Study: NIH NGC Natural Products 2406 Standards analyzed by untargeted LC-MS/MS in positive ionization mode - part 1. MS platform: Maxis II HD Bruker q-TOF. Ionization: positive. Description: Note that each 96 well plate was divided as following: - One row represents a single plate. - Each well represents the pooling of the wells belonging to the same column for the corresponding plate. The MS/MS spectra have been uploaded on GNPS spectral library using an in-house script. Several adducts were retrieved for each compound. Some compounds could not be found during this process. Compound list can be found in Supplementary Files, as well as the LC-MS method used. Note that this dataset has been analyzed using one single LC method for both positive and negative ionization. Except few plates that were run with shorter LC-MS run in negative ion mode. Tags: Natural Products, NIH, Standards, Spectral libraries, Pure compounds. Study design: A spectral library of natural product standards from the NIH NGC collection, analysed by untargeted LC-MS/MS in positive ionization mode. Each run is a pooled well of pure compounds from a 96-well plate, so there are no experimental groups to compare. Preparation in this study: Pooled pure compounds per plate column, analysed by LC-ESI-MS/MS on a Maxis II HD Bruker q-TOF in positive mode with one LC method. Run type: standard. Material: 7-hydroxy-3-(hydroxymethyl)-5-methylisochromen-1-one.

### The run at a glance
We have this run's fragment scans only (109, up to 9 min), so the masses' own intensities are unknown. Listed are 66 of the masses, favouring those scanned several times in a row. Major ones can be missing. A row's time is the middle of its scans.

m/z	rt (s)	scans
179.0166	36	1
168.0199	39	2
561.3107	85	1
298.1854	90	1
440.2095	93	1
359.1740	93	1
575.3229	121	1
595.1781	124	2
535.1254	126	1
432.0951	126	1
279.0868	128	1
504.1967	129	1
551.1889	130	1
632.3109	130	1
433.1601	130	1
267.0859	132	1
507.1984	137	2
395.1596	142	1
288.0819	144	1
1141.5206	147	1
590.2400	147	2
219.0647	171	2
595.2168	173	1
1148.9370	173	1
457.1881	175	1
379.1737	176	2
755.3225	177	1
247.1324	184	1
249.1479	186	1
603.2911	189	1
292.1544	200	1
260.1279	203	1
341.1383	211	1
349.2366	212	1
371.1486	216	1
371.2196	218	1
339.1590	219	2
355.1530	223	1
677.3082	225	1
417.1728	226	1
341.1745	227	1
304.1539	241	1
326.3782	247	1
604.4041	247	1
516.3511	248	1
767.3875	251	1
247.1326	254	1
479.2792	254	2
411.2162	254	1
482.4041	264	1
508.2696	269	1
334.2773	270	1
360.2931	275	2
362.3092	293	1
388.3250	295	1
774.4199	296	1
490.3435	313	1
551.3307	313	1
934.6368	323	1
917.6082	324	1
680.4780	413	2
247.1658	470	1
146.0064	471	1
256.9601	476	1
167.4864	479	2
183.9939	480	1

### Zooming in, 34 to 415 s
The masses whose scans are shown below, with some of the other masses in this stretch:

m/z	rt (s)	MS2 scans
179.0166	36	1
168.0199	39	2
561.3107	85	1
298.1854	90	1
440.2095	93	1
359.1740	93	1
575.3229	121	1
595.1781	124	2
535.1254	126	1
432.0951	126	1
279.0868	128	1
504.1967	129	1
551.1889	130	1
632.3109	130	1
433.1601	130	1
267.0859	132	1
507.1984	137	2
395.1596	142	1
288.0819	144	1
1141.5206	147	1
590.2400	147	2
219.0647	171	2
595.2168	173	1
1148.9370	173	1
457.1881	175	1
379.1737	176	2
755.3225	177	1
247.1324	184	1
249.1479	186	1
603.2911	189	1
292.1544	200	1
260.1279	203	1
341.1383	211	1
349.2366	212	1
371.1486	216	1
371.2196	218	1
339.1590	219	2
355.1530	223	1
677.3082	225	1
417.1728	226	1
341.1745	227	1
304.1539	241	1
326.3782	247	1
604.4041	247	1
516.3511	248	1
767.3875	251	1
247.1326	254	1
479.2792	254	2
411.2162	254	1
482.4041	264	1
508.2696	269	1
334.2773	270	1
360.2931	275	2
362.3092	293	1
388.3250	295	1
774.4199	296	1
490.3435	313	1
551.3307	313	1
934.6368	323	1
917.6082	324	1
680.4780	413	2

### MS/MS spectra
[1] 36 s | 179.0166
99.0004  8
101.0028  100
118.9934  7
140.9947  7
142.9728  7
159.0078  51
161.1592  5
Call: Tentative composition C4H12NaO2S2+. (p = 0.64).
Peaks: 101.0028 = C2H6NaOS+ (C2H6OS lost)

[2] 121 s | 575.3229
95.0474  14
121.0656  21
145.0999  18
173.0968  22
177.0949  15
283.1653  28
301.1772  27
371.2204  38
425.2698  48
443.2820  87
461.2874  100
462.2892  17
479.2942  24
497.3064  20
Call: Tentative composition C32H47O9+. (p = 0.80).
Peaks: 95.0474 = C6H7O+; 121.0656 = C8H9O+; 145.0999 = C11H13+; 173.0968 = C12H13O+; 301.1772 = C19H25O3+; 371.2204 = C23H31O4+; 443.2820 = C27H39O5+; 461.2874 = C27H41O6+

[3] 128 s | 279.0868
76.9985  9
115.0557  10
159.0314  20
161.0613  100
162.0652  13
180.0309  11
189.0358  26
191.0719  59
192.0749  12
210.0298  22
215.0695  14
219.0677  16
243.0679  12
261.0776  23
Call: Tentative composition C14H15O6+. (p = 0.79).
Peaks: 115.0557 = C9H7+; 161.0613 = C10H9O2+; 191.0719 = C11H11O3+ (C3H4O3 lost); 215.0695 = C13H11O3+ (CH2O2 + H2O lost); 219.0677 = C12H11O4+ (C2H4O2 lost); 243.0679 = C14H11O4+ (2 H2O lost); 261.0776 = C14H13O5+ (H2O lost)

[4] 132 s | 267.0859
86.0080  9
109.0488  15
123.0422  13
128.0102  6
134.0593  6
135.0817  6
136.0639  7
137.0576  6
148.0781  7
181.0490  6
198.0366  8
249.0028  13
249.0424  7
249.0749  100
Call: Ion formula C13H15O6+; adduct and structure open. This scan alone may not settle the call. (p = 0.91).
Peaks: 109.0488 = C3H9O4+; 123.0422 = C7H7O2+; 135.0817 = C9H11O+; 181.0490 = C9H9O4+ (C4H6O2 lost); 249.0749 = C13H13O5+ (H2O lost)

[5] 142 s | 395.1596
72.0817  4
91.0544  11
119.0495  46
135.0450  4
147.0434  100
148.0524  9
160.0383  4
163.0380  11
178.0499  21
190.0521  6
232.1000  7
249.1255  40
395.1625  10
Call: Likely formula C22H22N2O5 ([M+H]+, ion C22H23N2O5+). (p = 0.79).
Peaks: 72.0817 = C4H10N+; 91.0544 = C7H7+; 119.0495 = C8H7O+; 135.0450 = C8H7O2+; 147.0434 = C9H7O2+; 160.0383 = C9H6NO2+; 163.0380 = C9H7O3+; 178.0499 = C9H8NO3+; 395.1625 = C22H23N2O5+ precursor

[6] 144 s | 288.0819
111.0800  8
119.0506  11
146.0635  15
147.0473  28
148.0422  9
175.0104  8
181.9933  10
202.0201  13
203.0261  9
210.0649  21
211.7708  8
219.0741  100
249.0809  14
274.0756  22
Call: Tentative composition C13H15NNaO5+. This ion alone may not settle the call. Much of the strong signal is not assigned to this ion.

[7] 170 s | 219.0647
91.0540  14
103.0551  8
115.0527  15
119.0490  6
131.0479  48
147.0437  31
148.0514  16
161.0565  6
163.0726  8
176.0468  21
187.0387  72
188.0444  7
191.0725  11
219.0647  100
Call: Likely formula C12H10O4 ([M+H]+, ion C12H11O4+). (p = 0.90).
Peaks: 91.0540 = C7H7+; 103.0551 = C8H7+; 115.0527 = C9H7+; 119.0490 = C8H7O+; 131.0479 = C9H7O+ (C3H4O3 lost); 147.0437 = C9H7O2+ (C3H4O2 lost); 187.0387 = C11H7O3+ (CH4O lost); 191.0725 = C11H11O3+ (CO lost); 219.0647 = C12H11O4+ precursor
Candidates for C12H10O4 [M+H]+, with the chance of each: 9-methoxy-4,9-dihydrofuro[3,2-g]chromen-7-one, COC1c2occc2Cc2ccc(=O)oc21 (0.07); 4-methoxy-9,9a-dihydrofuro[3,2-g]chromen-7-one, COC1=C2C=COC2Cc2oc(=O)ccc21 (0.04); not listed (0.89)

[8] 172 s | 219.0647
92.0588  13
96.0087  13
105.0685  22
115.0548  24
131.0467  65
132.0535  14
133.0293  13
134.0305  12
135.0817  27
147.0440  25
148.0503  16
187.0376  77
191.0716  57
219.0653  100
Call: Likely formula C12H10O4 ([M+H]+, ion C12H11O4+). (p = 0.87).
Peaks: 105.0685 = C8H9+; 115.0548 = C9H7+; 133.0293 = C8H5O2+ (C4H6O2 lost); 135.0817 = C9H11O+ (C3O3 lost); 147.0440 = C9H7O2+ (C3H4O2 lost); 187.0376 = C11H7O3+ (CH4O lost); 191.0716 = C11H11O3+ (CO lost); 219.0653 = C12H11O4+ precursor
Candidates for C12H10O4 [M+H]+, with the chance of each: 9-methoxy-4,9-dihydrofuro[3,2-g]chromen-7-one, COC1c2occc2Cc2ccc(=O)oc21 (0.07); 4-methoxy-9,9a-dihydrofuro[3,2-g]chromen-7-one, COC1=C2C=COC2Cc2oc(=O)ccc21 (0.04); not listed (0.89)

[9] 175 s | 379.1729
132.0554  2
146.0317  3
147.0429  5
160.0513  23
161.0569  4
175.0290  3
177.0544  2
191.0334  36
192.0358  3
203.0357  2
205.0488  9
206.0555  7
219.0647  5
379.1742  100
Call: Likely COc1cc2oc(=O)ccc2cc1C(O)C(OC(=O)CC(C)C)C(C)(C)O or a close isomer (C20H26O7, [M+H]+). (p = 0.77). Class: Coumarins and derivatives.
Peaks: 147.0429 = C9H7O2+; 177.0544 = C10H9O3+; 191.0334 = C10H7O4+; 203.0357 = C11H7O4+; 205.0488 = C11H9O4+; 219.0647 = C12H11O4+; 379.1742 = C20H27O7+ precursor
Candidates for C20H26O7 [M+H]+, with the chance of each: COc1cc2oc(=O)ccc2cc1C(O)C(OC(=O)CC(C)C)C(C)(C)O (0.12); CCC(C)C(=O)OC(C(O)c1cc2ccc(=O)oc2cc1OC)C(C)(C)O (0.07); not listed (0.81)

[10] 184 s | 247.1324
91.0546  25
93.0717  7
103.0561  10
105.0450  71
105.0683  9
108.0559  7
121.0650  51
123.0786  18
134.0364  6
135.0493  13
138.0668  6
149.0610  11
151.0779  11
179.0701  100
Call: Likely formula C15H18O3 ([M+H]+, ion C15H19O3+). (p = 0.74).
Peaks: 91.0546 = C7H7+; 93.0717 = C7H9+; 103.0561 = C8H7+; 105.0683 = C8H9+; 121.0650 = C8H9O+; 123.0786 = C8H11O+; 149.0610 = C9H9O2+ (C6H10O lost); 179.0701 = C10H11O3+ (C5H8 lost)

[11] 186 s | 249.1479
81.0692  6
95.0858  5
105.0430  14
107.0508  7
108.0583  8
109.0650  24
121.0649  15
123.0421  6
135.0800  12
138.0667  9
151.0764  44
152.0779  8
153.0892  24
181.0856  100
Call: Ion formula C15H21O3+; adduct and structure open. (p = 1.00).
Peaks: 81.0692 = C6H9+; 95.0858 = C7H11+; 107.0508 = C7H7O+; 109.0650 = C7H9O+; 121.0649 = C8H9O+; 135.0800 = C9H11O+; 151.0764 = C9H11O2+ (C6H10O lost); 153.0892 = C9H13O2+ (C6H8O lost); 181.0856 = C10H13O3+ (C5H8 lost)
Candidates for C15H22O4 [M+H-H2O]+, with the chance of each: Zinniol, COc1c(C)c(OCC=C(C)C)cc(CO)c1CO (0.42); COc1cc(CO)c(CO)c(OCC=C(C)C)c1C (0.09); not listed (0.49)

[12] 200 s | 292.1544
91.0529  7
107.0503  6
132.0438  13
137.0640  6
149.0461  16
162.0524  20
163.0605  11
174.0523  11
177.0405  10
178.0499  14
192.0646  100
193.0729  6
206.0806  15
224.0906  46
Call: Tentative composition C16H22NO4+. (p = 0.80).
Peaks: 91.0529 = C7H7+; 107.0503 = C7H7O+; 132.0438 = C8H6NO+; 178.0499 = C9H8NO3+; 192.0646 = C10H10NO3+; 206.0806 = C11H12NO3+ (C5H10O lost); 224.0906 = C11H14NO4+ (C5H8 lost)
Candidates for C16H21NO4 [M+H]+, with the chance of each: Pleosporallin G, COc1c(C)c(OCC=C(C)C)cc2c1C(OC)NC2=O (0.22); not listed (0.78)

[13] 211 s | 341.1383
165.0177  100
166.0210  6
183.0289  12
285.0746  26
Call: Likely 6-Prenylnaringenin, CC(C)=CCc1c(O)cc2c(c1O)C(=O)CC(c1ccc(O)cc1)O2 or a close isomer (C20H20O5, [M+H]+). (p = 0.87). Class: Flavonoids.
Peaks: 165.0177 = C8H5O4+; 183.0289 = C8H7O5+; 285.0746 = C16H13O5+ (C4H8 lost)

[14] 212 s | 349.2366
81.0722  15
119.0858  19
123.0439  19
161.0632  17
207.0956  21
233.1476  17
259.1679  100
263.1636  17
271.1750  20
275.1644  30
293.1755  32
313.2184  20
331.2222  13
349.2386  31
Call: Tentative composition C21H33O4+. (p = 0.89).
Peaks: 119.0858 = C9H11+; 123.0439 = C7H7O2+; 259.1679 = C17H23O2+ (C4H10O2 lost); 263.1636 = C16H23O3+ (C5H10O lost); 275.1644 = C17H23O3+ (C4H10O lost); 293.1755 = C17H25O4+ (C4H8 lost); 313.2184 = C21H29O2+ (2 H2O lost); 349.2386 = C21H33O4+ precursor
Candidates for C21H32O4 [M+H]+, with the chance of each: Cannabiripsol, CCCCCc1cc(O)c2c(c1)OC(C)(C)C1CCC(C)(O)C(O)C21 (0.22); not listed (0.78)

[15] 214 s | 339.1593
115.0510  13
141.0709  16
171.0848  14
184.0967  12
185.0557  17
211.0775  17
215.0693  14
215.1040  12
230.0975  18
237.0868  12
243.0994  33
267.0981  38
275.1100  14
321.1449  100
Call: Likely formula C21H22O4 ([M+H]+, ion C21H23O4+). This scan alone may not settle the call. (p = 0.73).
Peaks: 141.0709 = C11H9+; 211.0775 = C14H11O2+; 215.0693 = C13H11O3+; 243.0994 = C15H15O3+ (C6H8O lost); 275.1100 = C19H15O2+; 321.1449 = C21H21O3+ (H2O lost)
Candidates for C21H22O4 [M+H]+, with the chance of each: 3-hydroxy-5-methoxy-6-prenylstilbene-2-carboxylic acid, COc1cc(O)c(C(=O)O)c(C=Cc2ccccc2)c1CC=C(C)C (0.06); C=C(C)C1Cc2c(OC)cc(CCc3ccccc3)c(C(=O)O)c2O1 (in silico) (0.06); COc1cc(CCc2ccccc2)c(C(=O)O)c2c1CC=C(C)CO2 (in silico) (0.03); not listed (0.85)

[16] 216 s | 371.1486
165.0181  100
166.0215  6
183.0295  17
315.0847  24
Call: Likely formula C21H22O6 ([M+H]+, ion C21H23O6+). (p = 0.98). Class: Flavonoids.
Peaks: 165.0181 = C8H5O4+; 183.0295 = C8H7O5+; 315.0847 = C17H15O6+ (C4H8 lost)
Candidates for C21H22O6 [M+H]+, with the chance of each: 5,7,3'-Trihydroxy-4'-methoxy-8-prenylflavanone, COc1ccc(C2CC(=O)c3c(O)cc(O)c(CC=C(C)C)c3O2)cc1O (0.11); not listed (0.89)

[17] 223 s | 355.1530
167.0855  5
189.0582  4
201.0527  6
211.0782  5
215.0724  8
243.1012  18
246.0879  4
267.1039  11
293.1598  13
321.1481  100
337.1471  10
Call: Tentative composition C21H23O5+. This scan alone may not settle the call.

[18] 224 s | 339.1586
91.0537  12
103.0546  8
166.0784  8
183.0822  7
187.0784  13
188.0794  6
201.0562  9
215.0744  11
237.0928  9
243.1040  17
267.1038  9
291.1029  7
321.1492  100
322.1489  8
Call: Likely formula C21H22O4 ([M+H]+, ion C21H23O4+). (p = 0.76).
Peaks: 91.0537 = C7H7+; 103.0546 = C8H7+; 183.0822 = C13H11O+; 201.0562 = C12H9O3+; 237.0928 = C16H13O2+; 243.1040 = C15H15O3+ (C6H8O lost); 267.1038 = C17H15O3+ (C4H8O lost); 291.1029 = C19H15O3+; 321.1492 = C21H21O3+ (H2O lost)
Candidates for C21H22O4 [M+H]+, with the chance of each: 3-hydroxy-5-methoxy-6-prenylstilbene-2-carboxylic acid, COc1cc(O)c(C(=O)O)c(C=Cc2ccccc2)c1CC=C(C)C (0.07); C=C(C)C1Cc2c(OC)cc(CCc3ccccc3)c(C(=O)O)c2O1 (in silico) (0.07); COc1cc(CCc2ccccc2)c(C(=O)O)c2c1CC=C(C)CO2 (in silico) (0.03); not listed (0.83)

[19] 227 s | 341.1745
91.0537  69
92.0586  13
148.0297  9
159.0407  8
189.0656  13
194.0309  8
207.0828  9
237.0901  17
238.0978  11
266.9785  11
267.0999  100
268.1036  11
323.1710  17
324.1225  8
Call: Ion formula C21H25O4+; adduct and structure open. (p = 0.96).
Peaks: 91.0537 = C7H7+; 207.0828 = C15H11O+; 237.0901 = C16H13O2+; 267.0999 = C17H15O3+ (C4H10O lost)
Candidates for C21H24O4 [M+H]+, with the chance of each: COc1cc(CCc2ccccc2)c(C(=O)O)c(O)c1CC=C(C)C (0.31); not listed (0.69)

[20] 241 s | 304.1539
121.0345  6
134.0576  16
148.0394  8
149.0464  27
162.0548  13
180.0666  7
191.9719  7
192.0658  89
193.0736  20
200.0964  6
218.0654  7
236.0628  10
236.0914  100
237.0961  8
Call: Tentative composition C17H22NO4+. (p = 0.55).
Peaks: 148.0394 = C8H6NO2+; 162.0548 = C9H8NO2+; 180.0666 = C9H10NO3+; 192.0658 = C10H10NO3+; 236.0914 = C12H14NO4+ (C5H8 lost)

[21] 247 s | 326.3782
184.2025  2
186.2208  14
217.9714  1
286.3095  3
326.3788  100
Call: Tentatively Didecyl-dimethylammonium, CCCCCCCCCC[N+](C)(C)CCCCCCCCCC or a related isomer (C22H48N, [M]+). (p = 0.59). Class: Organonitrogen compounds.
Peaks: 186.2208 = C12H28N+; 326.3788 = C22H48N+ precursor

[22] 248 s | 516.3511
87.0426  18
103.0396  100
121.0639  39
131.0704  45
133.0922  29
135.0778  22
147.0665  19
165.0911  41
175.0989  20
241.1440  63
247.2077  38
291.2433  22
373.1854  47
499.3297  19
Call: Ion formula C27H50NO8+; adduct and structure open. (p = 0.99).
Peaks: 87.0426 = C4H7O2+; 103.0396 = C4H7O3+; 121.0639 = C8H9O+; 131.0704 = C6H11O3+; 147.0665 = C6H11O4+; 165.0911 = C10H13O2+; 241.1440 = C13H21O4+; 247.2077 = C17H27O+; 373.1854 = C18H29O8+; 499.3297 = C27H47O8+ (NH3 lost)

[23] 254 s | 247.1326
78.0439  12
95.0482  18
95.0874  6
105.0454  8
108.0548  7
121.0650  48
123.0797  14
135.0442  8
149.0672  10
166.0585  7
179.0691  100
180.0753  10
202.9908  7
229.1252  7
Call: Tentative composition C15H19O3+. (p = 0.81).
Peaks: 95.0482 = C6H7O+; 95.0874 = C7H11+; 121.0650 = C8H9O+; 123.0797 = C8H11O+; 135.0442 = C8H7O2+; 179.0691 = C10H11O3+ (C5H8 lost)

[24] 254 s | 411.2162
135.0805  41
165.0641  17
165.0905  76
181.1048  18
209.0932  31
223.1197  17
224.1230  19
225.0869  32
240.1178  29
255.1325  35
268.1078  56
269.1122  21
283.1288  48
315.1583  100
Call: Tentative composition C25H31O5+. This ion alone may not settle the call. Much of the strong signal is not assigned to this ion.

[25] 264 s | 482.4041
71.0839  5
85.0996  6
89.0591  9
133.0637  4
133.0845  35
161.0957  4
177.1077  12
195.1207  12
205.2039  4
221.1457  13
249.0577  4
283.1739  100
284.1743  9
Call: Likely formula C25H52O7 ([M+NH4]+, ion C25H56NO7+). (p = 0.85).
Peaks: 71.0839 = C5H11+; 85.0996 = C6H13+; 133.0637 = C9H9O+; 161.0957 = C11H13O+; 195.1207 = C8H19O5+; 283.1739 = C12H27O7+
Candidates for C25H52O7 [M+NH4]+, with the chance of each: CCCCCCCCCCCCCOCCOCCOCCOCCOCCOCCO (0.24); CCCCCCCCCCCC(C)OCCOCCOCCOCCOCCOCCO (in silico) (0.08); not listed (0.68)

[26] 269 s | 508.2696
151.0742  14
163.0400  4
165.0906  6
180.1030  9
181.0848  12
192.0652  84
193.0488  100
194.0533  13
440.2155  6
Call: Tentative composition C30H38NO6+. This ion alone may not settle the call. (p = 0.57).
Peaks: 151.0742 = C9H11O2+; 163.0400 = C9H7O3+; 165.0906 = C10H13O2+; 180.1030 = C10H14NO2+; 181.0848 = C10H13O3+; 192.0652 = C10H10NO3+; 193.0488 = C10H9O4+

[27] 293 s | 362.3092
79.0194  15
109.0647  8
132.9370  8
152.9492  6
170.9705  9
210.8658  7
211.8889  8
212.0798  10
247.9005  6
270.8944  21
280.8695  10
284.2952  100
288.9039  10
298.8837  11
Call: Tentative composition C23H40NO2+. This scan alone may not settle the call.

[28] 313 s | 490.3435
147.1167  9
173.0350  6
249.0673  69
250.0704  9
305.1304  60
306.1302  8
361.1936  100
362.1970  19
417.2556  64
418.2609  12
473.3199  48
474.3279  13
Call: Tentative composition C29H49NO3P+. (p = 0.66).
Peaks: 147.1167 = C11H15+; 173.0350 = C7H10O3P+; 305.1304 = C17H22O3P+; 361.1936 = C21H30O3P+; 417.2556 = C25H38O3P+ (C4H11N lost); 473.3199 = C29H46O3P+ (NH3 lost)
Candidates for C29H45O3P [M+NH4]+, with the chance of each: CC(C)(C)c1ccc(OP(C)(=O)Oc2ccc(C(C)(C)C)cc2C(C)(C)C)c(C(C)(C)C)c1 (0.28); bis(2,4-ditert-butylphenyl) methyl phosphite, COP(Oc1ccc(C(C)(C)C)cc1C(C)(C)C)Oc1ccc(C(C)(C)C)cc1C(C)(C)C (0.14); Cc1cc(C(C)(C)C)c(OP(O)Oc2ccc(C(C)(C)C)cc2C(C)(C)C)c(C(C)(C)C)c1 (0.05); not listed (0.53)

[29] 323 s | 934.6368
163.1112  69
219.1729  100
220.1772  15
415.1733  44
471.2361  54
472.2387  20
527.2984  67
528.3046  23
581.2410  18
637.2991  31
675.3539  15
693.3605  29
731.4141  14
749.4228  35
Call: Tentative composition C56H88NO10+. (p = 0.88).
Peaks: 163.1112 = C11H15O+; 219.1729 = C15H23O+; 527.2984 = C31H43O7+; 581.2410 = C32H37O10+; 637.2991 = C36H45O10+; 693.3605 = C40H53O10+; 749.4228 = C44H61O10+

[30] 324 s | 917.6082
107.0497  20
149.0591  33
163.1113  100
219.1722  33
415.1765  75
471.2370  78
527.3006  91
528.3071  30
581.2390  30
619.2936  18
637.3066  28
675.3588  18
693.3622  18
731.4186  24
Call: Likely CC(C)(C)c1cc(CCC(=O)OCC(CO)(COC(=O)CCc2cc(C(C)(C)C)c(O)c(C(C)(C)C)c2)COC(=O)CCc2cc(C(C)(C)C)c(O)c(C(C)(C)C)c2)cc(C(C)(C)C)c1O (C56H84O10, [M+H]+). (p = 0.72).
Peaks: 107.0497 = C7H7O+ hydroxybenzyl; 149.0591 = C9H9O2+; 163.1113 = C11H15O+; 219.1722 = C15H23O+ (piece *Cc1cc(C(C)(C)C)c(O)c(C(C)(C)C)c1); 415.1765 = C23H27O7+; 527.3006 = C31H43O7+; 581.2390 = C32H37O10+; 619.2936 = C36H43O9+; 637.3066 = C36H45O10+; 675.3588 = C40H51O9+; 693.3622 = C40H53O10+; 731.4186 = C44H59O9+
Candidates for C56H84O10 [M+H]+, with the chance of each: CC(C)(C)c1cc(CCC(=O)OCC(CO)(COC(=O)CCc2cc(C(C)(C)C)c(O)c(C(C)(C)C)c2)COC(=O)CCc2cc(C(C)(C)C)c(O)c(C(C)(C)C)c2)cc(C(C)(C)C)c1O (0.72); not listed (0.28)

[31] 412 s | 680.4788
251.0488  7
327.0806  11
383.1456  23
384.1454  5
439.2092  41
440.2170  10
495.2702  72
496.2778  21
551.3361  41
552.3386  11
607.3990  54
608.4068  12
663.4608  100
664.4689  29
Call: Tentatively Tris(2,4-di-tert-butylphenyl)phosphate, CC(C)(C)c1ccc(OP(=O)(Oc2ccc(C(C)(C)C)cc2C(C)(C)C)Oc2ccc(C(C)(C)C)cc2C(C)(C)C)c(C(C)(C)C)c1 (C42H63O4P, [M+NH4]+). (p = 0.65).
Peaks: 495.2702 = C30H40O4P+; 663.4608 = C42H64O4P+ (NH3 lost)
Candidates for C42H63O4P [M+NH4]+, with the chance of each: Tris(2,4-di-tert-butylphenyl)phosphate, CC(C)(C)c1ccc(OP(=O)(Oc2ccc(C(C)(C)C)cc2C(C)(C)C)Oc2ccc(C(C)(C)C)cc2C(C)(C)C)c(C(C)(C)C)c1 (0.65); not listed (0.35)

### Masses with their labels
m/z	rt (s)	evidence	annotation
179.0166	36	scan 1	tentatively C4H12NaO2S2+
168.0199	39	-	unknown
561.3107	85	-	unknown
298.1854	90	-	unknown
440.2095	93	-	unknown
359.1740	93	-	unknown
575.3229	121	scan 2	tentatively C32H47O9+
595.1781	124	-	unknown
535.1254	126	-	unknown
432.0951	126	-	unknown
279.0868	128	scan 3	tentatively C14H15O6+
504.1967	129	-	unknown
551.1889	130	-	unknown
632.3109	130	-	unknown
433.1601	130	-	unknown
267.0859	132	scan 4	probably C13H15O6+
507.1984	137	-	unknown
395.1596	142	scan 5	probably C22H22N2O5 [M+H]+
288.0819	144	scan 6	tentatively C13H15NNaO5+ (the spectrum may be mixed)
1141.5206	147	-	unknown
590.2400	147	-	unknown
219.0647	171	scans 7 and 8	probably C12H10O4 [M+H]+
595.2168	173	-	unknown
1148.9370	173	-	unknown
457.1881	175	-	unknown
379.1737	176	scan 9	likely COc1cc2oc(=O)ccc2cc1C(O)C(OC(=O)CC(C)C)C(C)(C)O or an isomer, C20H26O7 [M+H]+
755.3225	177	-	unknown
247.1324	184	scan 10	probably C15H18O3 [M+H]+
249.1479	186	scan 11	C15H21O3+
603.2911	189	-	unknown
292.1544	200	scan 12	tentatively C16H22NO4+
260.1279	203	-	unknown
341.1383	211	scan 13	likely 6-Prenylnaringenin or an isomer, C20H20O5 [M+H]+
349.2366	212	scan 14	tentatively C21H33O4+
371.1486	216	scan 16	probably C21H22O6 [M+H]+
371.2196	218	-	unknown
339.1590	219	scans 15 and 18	probably C21H22O4 [M+H]+
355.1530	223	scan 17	tentatively C21H23O5+
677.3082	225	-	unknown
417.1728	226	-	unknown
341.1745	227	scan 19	C21H25O4+
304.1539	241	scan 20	tentatively C17H22NO4+
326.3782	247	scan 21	tentatively Didecyl-dimethylammonium or an isomer, C22H48N [M]+, usually a lab contaminant
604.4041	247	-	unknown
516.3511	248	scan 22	C27H50NO8+
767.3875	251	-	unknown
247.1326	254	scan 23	tentatively C15H19O3+
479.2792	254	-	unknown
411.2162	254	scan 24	tentatively C25H31O5+ (the spectrum may be mixed)
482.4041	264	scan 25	probably C25H52O7 [M+NH4]+
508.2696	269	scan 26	tentatively C30H38NO6+
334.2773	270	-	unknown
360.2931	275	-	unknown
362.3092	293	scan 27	tentatively C23H40NO2+
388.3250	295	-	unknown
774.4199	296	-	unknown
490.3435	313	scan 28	tentatively C29H49NO3P+
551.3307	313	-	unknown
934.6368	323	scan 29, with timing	probably [M+NH4]+ of the molecule that gives 917.6082 (C56H84O10), usually a lab contaminant
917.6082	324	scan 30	likely CC(C)(C)c1cc(CCC(=O)OCC(CO)(COC(=O)CCc2cc(C(C)(C)C)c(O)c(C(C)(C)C)c2)COC(=O)CCc2cc(C(C)(C)C)c(O)c(C(C)(C)C)c2)cc(C(C)(C)C)c1O, C56H84O10 [M+H]+, usually a lab contaminant
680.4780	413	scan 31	tentatively Tris(2,4-di-tert-butylphenyl)phosphate, C42H63O4P [M+NH4]+, usually a lab contaminant

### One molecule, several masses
- At 324 s, 2 masses probably come from one molecule, likely CC(C)(C)c1cc(CCC(=O)OCC(CO)(COC(=O)CCc2cc(C(C)(C)C)c(O)c(C(C)(C)C)c2)COC(=O)CCc2cc(C(C)(C)C)c(O)c(C(C)(C)C)c2)cc(C(C)(C)C)c1O (C56H84O10), usually a lab contaminant: 917.6082 [M+H]+ and 934.6368 [M+NH4]+.